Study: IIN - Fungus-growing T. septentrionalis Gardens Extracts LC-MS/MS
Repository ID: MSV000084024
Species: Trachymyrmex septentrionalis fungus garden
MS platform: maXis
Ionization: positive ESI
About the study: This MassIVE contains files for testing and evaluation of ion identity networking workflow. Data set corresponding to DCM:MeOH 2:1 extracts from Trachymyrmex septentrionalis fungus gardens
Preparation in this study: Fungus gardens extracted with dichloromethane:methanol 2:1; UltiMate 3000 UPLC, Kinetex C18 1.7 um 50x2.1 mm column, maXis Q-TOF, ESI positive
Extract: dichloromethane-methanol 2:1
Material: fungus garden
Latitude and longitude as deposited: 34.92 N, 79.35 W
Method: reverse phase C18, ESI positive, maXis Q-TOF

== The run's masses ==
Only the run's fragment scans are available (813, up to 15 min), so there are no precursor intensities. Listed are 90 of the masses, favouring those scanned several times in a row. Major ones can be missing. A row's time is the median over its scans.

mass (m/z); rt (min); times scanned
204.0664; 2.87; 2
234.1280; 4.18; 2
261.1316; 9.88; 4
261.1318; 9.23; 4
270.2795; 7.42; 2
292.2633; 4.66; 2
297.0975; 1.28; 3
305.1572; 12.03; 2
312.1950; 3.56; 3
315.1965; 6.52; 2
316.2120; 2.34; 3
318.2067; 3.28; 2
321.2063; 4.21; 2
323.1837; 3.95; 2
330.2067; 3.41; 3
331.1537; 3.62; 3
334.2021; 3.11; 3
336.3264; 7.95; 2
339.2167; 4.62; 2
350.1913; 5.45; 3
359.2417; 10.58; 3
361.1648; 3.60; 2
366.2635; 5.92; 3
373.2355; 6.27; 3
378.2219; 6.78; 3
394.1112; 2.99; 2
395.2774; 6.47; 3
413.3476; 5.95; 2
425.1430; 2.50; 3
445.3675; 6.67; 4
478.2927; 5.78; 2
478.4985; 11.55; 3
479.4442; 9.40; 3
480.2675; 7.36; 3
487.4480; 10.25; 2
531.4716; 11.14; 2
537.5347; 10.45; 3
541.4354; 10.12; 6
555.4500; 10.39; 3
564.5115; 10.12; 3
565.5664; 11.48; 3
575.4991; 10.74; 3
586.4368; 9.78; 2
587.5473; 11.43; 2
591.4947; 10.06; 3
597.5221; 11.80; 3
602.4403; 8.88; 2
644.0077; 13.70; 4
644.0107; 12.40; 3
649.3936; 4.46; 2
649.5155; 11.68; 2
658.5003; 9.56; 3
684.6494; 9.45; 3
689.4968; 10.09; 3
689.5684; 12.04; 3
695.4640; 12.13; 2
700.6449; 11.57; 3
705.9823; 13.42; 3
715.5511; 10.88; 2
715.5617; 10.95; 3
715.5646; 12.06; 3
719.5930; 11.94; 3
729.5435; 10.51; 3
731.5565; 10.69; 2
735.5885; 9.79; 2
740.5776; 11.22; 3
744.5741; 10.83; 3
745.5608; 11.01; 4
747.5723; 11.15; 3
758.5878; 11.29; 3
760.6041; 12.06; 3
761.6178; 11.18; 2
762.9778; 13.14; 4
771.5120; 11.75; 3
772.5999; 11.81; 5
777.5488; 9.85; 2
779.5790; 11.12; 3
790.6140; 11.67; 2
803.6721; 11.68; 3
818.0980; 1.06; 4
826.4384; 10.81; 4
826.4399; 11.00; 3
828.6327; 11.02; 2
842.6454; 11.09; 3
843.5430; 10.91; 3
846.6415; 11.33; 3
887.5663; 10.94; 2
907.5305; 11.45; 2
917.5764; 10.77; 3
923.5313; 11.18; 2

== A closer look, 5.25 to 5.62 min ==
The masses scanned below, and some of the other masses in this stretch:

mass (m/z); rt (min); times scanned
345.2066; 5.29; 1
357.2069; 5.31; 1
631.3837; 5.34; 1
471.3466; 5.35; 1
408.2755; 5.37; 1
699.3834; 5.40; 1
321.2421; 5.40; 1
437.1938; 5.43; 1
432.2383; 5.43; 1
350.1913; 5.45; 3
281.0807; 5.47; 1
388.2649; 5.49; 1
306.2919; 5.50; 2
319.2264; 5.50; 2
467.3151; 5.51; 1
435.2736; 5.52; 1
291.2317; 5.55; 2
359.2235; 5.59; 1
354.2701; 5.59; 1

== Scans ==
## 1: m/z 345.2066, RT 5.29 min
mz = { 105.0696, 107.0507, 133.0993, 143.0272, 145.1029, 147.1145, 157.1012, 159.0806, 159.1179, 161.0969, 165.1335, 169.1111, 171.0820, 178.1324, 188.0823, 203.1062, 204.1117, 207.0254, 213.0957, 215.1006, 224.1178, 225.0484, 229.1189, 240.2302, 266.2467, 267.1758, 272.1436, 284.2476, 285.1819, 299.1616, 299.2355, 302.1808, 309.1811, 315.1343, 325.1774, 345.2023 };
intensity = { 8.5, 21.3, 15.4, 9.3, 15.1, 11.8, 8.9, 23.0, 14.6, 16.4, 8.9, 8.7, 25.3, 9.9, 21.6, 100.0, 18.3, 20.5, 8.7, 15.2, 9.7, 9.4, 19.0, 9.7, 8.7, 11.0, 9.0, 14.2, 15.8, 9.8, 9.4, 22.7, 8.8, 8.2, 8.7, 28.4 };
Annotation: Ion formula C21H29O4+; adduct and structure open.

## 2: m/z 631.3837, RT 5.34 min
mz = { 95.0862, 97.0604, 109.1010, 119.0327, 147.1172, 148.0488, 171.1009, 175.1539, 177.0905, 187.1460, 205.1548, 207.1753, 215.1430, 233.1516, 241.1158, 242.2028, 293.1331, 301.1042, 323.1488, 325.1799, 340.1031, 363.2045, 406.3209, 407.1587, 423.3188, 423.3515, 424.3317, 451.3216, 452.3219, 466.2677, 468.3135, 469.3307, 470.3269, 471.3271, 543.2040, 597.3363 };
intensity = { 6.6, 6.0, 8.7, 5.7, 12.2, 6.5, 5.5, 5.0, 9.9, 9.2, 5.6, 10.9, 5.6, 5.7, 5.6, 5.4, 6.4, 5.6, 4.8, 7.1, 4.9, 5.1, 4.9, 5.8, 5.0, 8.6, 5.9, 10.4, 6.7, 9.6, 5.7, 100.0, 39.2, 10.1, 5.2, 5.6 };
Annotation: Ion formula probably C36H55O9+.
Annotated peaks:
- 471.3271 = C33H43O2+
- 469.3307 = C30H45O4+
- 451.3216 = C30H43O3+
- 325.1799 = C21H25O3+
- 323.1488 = C17H23O6+
- 301.1042 = C17H17O5+
- 293.1331 = C23H17+
- 233.1516 = C15H21O2+
- 215.1430 = C15H19O+
- 207.1753 = C14H23O+
- 177.0905 = C11H13O2+
- 171.1009 = C9H15O3+
- 147.1172 = C11H15+
- 119.0327 = C4H7O4+
- 109.1010 = C8H13+
- 95.0862 = C7H11+

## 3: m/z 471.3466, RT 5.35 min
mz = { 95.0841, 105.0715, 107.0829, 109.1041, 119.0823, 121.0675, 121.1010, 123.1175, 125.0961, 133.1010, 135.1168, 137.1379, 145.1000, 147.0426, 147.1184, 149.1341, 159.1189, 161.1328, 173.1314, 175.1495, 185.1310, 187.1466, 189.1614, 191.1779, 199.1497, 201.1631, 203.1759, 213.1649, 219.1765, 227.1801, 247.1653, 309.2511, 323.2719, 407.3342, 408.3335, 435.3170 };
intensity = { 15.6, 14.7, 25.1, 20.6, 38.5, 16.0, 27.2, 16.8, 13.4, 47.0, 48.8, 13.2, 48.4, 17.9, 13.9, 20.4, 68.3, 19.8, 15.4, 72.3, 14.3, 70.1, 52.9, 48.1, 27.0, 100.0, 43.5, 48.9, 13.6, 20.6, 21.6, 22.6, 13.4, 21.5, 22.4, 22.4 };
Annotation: Ion formula C30H47O4+; adduct and structure open. Likely class: Prenol lipids.
Annotated peaks:
- 323.2719 = C24H35+
- 227.1801 = C17H23+
- 213.1649 = C16H21+
- 201.1631 = C15H21+
- 199.1497 = C15H19+
- 191.1779 = C14H23+
- 187.1466 = C14H19+
- 185.1310 = C14H17+
- 175.1495 = C13H19+
- 173.1314 = C13H17+
- 161.1328 = C12H17+
- 147.0426 = C9H7O2+
- 145.1000 = C11H13+
- 135.1168 = C10H15+
- 133.1010 = C10H13+
- 125.0961 = C8H13O+
- 123.1175 = C9H15+
- 121.1010 = C9H13+
- 95.0841 = C7H11+

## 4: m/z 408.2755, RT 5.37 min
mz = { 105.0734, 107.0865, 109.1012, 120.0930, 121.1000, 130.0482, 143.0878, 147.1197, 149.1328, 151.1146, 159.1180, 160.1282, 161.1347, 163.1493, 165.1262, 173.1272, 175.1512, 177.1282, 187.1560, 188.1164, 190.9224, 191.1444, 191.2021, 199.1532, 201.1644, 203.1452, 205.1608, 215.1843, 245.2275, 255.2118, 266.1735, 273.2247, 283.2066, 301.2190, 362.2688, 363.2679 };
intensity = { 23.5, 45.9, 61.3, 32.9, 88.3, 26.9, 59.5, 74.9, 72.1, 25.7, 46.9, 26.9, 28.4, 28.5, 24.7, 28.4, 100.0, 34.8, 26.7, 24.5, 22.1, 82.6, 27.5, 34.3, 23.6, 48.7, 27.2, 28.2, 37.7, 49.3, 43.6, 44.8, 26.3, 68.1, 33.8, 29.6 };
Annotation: Ion formula probably C23H38NO5+.

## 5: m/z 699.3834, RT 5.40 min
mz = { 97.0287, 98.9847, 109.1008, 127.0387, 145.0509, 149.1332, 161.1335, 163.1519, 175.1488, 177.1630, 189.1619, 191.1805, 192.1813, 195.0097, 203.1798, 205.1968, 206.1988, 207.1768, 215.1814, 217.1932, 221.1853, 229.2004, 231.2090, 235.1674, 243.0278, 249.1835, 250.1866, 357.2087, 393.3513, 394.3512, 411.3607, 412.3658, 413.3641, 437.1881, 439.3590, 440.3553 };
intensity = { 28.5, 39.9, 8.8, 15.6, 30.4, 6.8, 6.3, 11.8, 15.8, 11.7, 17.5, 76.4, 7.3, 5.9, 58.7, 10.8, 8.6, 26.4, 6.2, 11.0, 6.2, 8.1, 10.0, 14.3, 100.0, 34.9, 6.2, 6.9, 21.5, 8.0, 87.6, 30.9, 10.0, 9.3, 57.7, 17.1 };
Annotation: Small ions: 161.1335 C12H17+, 149.1332 C11H17+, 109.1008 C8H13+.

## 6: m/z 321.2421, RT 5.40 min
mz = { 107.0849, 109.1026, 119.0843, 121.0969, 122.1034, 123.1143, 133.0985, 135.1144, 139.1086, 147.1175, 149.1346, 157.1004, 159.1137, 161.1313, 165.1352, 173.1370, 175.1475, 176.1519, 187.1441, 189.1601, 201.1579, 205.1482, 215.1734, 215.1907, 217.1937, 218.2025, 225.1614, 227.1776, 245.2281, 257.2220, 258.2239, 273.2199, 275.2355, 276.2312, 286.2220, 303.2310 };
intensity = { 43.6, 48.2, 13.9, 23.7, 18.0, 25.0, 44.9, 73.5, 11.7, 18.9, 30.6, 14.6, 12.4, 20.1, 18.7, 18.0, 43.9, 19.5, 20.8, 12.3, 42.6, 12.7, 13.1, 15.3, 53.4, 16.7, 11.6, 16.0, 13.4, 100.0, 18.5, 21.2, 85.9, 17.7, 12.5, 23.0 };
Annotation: Ion C20H33O3+, likely [M+H]+ of C20H32O3; structure open. Some main peaks are unassigned, so the spectrum may be mixed.

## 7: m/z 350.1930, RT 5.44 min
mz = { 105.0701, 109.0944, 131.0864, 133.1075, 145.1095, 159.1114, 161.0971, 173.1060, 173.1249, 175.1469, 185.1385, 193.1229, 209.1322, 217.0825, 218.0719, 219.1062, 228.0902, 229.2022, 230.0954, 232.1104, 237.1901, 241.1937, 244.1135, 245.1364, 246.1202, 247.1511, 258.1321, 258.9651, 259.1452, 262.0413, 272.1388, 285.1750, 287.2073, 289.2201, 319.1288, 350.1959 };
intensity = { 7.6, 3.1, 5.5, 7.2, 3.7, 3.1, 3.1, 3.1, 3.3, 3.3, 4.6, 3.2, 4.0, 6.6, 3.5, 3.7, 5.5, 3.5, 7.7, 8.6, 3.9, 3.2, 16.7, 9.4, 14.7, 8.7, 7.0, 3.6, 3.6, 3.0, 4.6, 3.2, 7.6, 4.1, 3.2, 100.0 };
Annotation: Small ions: 131.0864 C10H11+, 105.0701 C8H9+.

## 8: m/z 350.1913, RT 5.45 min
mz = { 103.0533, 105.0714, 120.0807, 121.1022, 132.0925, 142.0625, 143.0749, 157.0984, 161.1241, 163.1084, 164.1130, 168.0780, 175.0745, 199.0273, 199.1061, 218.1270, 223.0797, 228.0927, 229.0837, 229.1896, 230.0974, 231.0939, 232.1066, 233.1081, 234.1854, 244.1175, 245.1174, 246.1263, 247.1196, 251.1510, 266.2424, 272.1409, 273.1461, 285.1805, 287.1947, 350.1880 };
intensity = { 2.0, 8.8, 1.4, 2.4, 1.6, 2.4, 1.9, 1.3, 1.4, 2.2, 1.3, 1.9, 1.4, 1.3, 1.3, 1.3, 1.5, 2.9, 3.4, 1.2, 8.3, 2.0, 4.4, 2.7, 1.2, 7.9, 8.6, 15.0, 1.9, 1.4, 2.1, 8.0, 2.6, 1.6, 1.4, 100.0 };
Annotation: Formula candidates: C16H33NO3PS+ 0.15. Small ions: 121.1022 C9H13+, 120.0807 C8H10N+.

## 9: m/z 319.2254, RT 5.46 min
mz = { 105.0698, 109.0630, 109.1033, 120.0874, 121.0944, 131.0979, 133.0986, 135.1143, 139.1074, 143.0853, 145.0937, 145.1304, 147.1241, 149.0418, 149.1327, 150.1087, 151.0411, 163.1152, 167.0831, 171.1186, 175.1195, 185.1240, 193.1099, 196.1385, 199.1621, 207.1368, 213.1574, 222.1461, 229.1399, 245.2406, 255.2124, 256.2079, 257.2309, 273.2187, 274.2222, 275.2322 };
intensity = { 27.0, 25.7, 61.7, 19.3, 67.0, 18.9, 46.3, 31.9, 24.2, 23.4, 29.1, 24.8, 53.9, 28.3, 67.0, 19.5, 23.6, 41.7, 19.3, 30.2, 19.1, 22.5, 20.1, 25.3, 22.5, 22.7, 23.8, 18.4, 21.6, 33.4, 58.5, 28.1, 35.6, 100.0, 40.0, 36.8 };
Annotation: Ion C20H31O3+, likely [M+H]+ of C20H30O3; structure open. Some main peaks are unassigned, so the spectrum may be mixed.

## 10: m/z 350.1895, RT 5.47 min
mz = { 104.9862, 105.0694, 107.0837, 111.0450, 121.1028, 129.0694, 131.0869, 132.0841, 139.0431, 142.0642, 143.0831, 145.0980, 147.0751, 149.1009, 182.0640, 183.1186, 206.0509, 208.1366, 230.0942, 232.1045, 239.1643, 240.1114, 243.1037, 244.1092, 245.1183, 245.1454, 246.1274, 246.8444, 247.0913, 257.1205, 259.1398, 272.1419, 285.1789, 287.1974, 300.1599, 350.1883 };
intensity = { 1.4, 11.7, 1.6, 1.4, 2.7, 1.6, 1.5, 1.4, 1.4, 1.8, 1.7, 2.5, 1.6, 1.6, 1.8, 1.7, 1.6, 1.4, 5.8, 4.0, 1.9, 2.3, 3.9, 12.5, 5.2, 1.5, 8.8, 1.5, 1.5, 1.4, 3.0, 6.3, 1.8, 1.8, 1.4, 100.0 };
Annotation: Formula candidates: C18H28N3O2S+ 0.19. Losses from the precursor: C6H6 to 272.1419. Small ions: 147.0751 C5H11N2O3+, 111.0450 C6H7O2+.

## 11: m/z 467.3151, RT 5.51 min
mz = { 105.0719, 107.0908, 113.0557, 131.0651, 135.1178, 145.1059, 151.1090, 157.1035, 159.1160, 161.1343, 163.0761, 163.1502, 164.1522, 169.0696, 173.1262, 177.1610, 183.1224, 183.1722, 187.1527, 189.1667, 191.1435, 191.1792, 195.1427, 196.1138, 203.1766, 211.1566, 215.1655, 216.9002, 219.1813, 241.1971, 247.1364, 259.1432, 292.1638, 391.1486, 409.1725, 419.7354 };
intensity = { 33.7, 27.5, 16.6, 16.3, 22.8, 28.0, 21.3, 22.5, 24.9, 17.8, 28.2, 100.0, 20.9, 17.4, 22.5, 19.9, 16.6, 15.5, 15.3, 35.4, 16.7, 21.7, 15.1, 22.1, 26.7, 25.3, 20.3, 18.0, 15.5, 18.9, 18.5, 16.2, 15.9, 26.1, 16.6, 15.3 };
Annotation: Ion formula probably C30H43O4+. This ion alone may not settle the call. Some main peaks are unassigned, so the spectrum may be mixed.

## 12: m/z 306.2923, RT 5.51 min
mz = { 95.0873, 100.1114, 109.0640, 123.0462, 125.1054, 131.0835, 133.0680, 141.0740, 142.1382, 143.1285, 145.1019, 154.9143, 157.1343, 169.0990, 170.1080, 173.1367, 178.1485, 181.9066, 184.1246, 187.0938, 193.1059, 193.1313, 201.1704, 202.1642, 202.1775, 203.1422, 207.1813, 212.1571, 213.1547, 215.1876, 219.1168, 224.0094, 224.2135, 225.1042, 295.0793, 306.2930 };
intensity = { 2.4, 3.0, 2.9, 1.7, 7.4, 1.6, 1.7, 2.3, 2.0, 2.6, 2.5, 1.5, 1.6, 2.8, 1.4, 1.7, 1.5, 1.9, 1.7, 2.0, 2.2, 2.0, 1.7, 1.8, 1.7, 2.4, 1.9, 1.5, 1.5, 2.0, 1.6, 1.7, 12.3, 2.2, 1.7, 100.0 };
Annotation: Ion formula probably C19H36N3+. This scan alone may not settle the call.

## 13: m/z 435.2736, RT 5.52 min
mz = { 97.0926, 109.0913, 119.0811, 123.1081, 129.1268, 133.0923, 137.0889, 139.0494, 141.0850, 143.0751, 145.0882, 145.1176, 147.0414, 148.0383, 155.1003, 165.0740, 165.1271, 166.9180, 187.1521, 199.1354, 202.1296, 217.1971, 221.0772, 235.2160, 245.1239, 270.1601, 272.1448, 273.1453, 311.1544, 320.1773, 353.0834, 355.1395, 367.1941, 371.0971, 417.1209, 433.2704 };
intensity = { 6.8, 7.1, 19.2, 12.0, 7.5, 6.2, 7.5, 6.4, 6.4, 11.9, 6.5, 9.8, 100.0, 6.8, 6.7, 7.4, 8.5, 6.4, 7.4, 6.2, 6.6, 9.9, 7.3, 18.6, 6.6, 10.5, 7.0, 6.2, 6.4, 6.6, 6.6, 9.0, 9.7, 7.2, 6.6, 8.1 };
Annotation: Ion formula probably C25H39O6+. Some main peaks are unassigned, so the spectrum may be mixed.

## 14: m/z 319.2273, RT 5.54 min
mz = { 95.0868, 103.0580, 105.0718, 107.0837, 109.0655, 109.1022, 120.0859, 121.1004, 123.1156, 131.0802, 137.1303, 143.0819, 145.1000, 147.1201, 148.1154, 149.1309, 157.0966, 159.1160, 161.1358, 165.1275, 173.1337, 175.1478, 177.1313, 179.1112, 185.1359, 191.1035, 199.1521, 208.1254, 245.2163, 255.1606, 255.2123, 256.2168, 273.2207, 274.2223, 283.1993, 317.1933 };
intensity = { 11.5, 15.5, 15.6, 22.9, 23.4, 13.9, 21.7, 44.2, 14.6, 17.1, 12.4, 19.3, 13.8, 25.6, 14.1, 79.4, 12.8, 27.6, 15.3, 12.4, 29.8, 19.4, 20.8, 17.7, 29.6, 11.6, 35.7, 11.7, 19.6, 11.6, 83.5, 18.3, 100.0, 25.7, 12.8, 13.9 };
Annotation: Ion C20H31O3+, likely [M+H]+ of C20H30O3; structure open. Some main peaks are unassigned, so the spectrum may be mixed.

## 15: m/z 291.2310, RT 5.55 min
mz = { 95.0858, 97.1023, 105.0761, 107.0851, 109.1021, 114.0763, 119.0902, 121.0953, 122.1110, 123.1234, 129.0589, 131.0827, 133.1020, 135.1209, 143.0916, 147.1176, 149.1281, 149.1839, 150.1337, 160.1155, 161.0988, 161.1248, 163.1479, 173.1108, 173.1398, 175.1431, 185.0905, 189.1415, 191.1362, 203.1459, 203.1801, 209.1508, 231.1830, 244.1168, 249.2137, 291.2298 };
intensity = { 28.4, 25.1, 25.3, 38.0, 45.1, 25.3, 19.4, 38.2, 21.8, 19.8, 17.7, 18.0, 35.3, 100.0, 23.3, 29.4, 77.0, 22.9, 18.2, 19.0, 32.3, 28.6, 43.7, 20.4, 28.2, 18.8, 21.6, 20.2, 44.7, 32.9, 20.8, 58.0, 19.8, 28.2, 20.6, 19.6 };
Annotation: Ion formula probably C19H31O2+. Some main peaks are unassigned, so the spectrum may be mixed.

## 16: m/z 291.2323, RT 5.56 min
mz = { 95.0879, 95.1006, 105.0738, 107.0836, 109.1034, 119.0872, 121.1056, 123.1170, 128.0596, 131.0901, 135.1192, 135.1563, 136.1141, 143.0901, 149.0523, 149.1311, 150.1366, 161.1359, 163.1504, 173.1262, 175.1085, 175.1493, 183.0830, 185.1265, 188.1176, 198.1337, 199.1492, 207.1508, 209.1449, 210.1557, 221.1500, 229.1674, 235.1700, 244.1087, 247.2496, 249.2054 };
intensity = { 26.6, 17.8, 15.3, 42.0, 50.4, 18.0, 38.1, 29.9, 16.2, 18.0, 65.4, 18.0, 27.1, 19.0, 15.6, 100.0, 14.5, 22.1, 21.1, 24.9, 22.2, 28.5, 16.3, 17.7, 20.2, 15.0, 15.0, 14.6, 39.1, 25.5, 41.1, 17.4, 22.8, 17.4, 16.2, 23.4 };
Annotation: Ion formula C19H31O2+; adduct and structure open. Some main peaks are unassigned, so the spectrum may be mixed.

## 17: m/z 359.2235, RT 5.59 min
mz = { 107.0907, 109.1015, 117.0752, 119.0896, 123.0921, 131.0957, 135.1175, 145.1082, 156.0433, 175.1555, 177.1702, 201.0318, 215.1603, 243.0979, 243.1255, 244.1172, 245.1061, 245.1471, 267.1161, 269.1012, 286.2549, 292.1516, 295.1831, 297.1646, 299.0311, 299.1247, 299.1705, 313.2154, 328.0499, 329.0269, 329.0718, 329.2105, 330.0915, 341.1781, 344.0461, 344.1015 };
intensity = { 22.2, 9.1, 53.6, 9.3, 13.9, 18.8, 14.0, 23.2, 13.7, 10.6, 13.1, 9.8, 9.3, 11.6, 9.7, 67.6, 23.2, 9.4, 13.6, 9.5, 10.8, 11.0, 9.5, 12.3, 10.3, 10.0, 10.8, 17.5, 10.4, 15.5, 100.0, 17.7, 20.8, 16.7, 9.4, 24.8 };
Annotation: Small ions: 135.1175 C10H15+, 123.0921 C7H11N2+, 109.1015 C8H13+.

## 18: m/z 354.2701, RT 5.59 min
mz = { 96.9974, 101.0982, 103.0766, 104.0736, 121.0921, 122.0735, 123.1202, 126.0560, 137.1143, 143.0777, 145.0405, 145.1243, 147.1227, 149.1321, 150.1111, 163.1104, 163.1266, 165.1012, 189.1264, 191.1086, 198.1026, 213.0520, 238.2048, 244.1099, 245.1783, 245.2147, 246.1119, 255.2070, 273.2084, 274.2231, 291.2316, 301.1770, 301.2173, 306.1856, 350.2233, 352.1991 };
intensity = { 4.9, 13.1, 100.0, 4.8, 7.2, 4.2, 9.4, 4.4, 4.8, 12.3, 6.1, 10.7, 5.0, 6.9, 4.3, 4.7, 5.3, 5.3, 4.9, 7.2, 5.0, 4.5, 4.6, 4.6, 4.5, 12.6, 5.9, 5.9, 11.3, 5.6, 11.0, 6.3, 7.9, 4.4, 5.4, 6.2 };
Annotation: Small ions: 149.1321 C11H17+, 103.0766 C5H11O2+.

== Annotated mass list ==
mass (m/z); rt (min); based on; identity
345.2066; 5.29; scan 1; probably C21H29O4+
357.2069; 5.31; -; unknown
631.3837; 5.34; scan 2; tentatively C36H55O9+
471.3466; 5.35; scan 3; C30H47O4+
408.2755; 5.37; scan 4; tentatively C23H38NO5+
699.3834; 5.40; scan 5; unknown
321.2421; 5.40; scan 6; probably C20H32O3 [M+H]+ (the spectrum may be mixed)
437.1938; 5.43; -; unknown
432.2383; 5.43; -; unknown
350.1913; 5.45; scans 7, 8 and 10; unknown
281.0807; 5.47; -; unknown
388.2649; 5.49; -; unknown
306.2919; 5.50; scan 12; tentatively C19H36N3+
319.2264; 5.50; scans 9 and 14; probably C20H30O3 [M+H]+ (the spectrum may be mixed)
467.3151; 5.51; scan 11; tentatively C30H43O4+ (the spectrum may be mixed)
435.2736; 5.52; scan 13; tentatively C25H39O6+ (the spectrum may be mixed)
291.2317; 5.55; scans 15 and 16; tentatively C19H31O2+ (the spectrum may be mixed)
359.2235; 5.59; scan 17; unknown
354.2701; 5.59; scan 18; unknown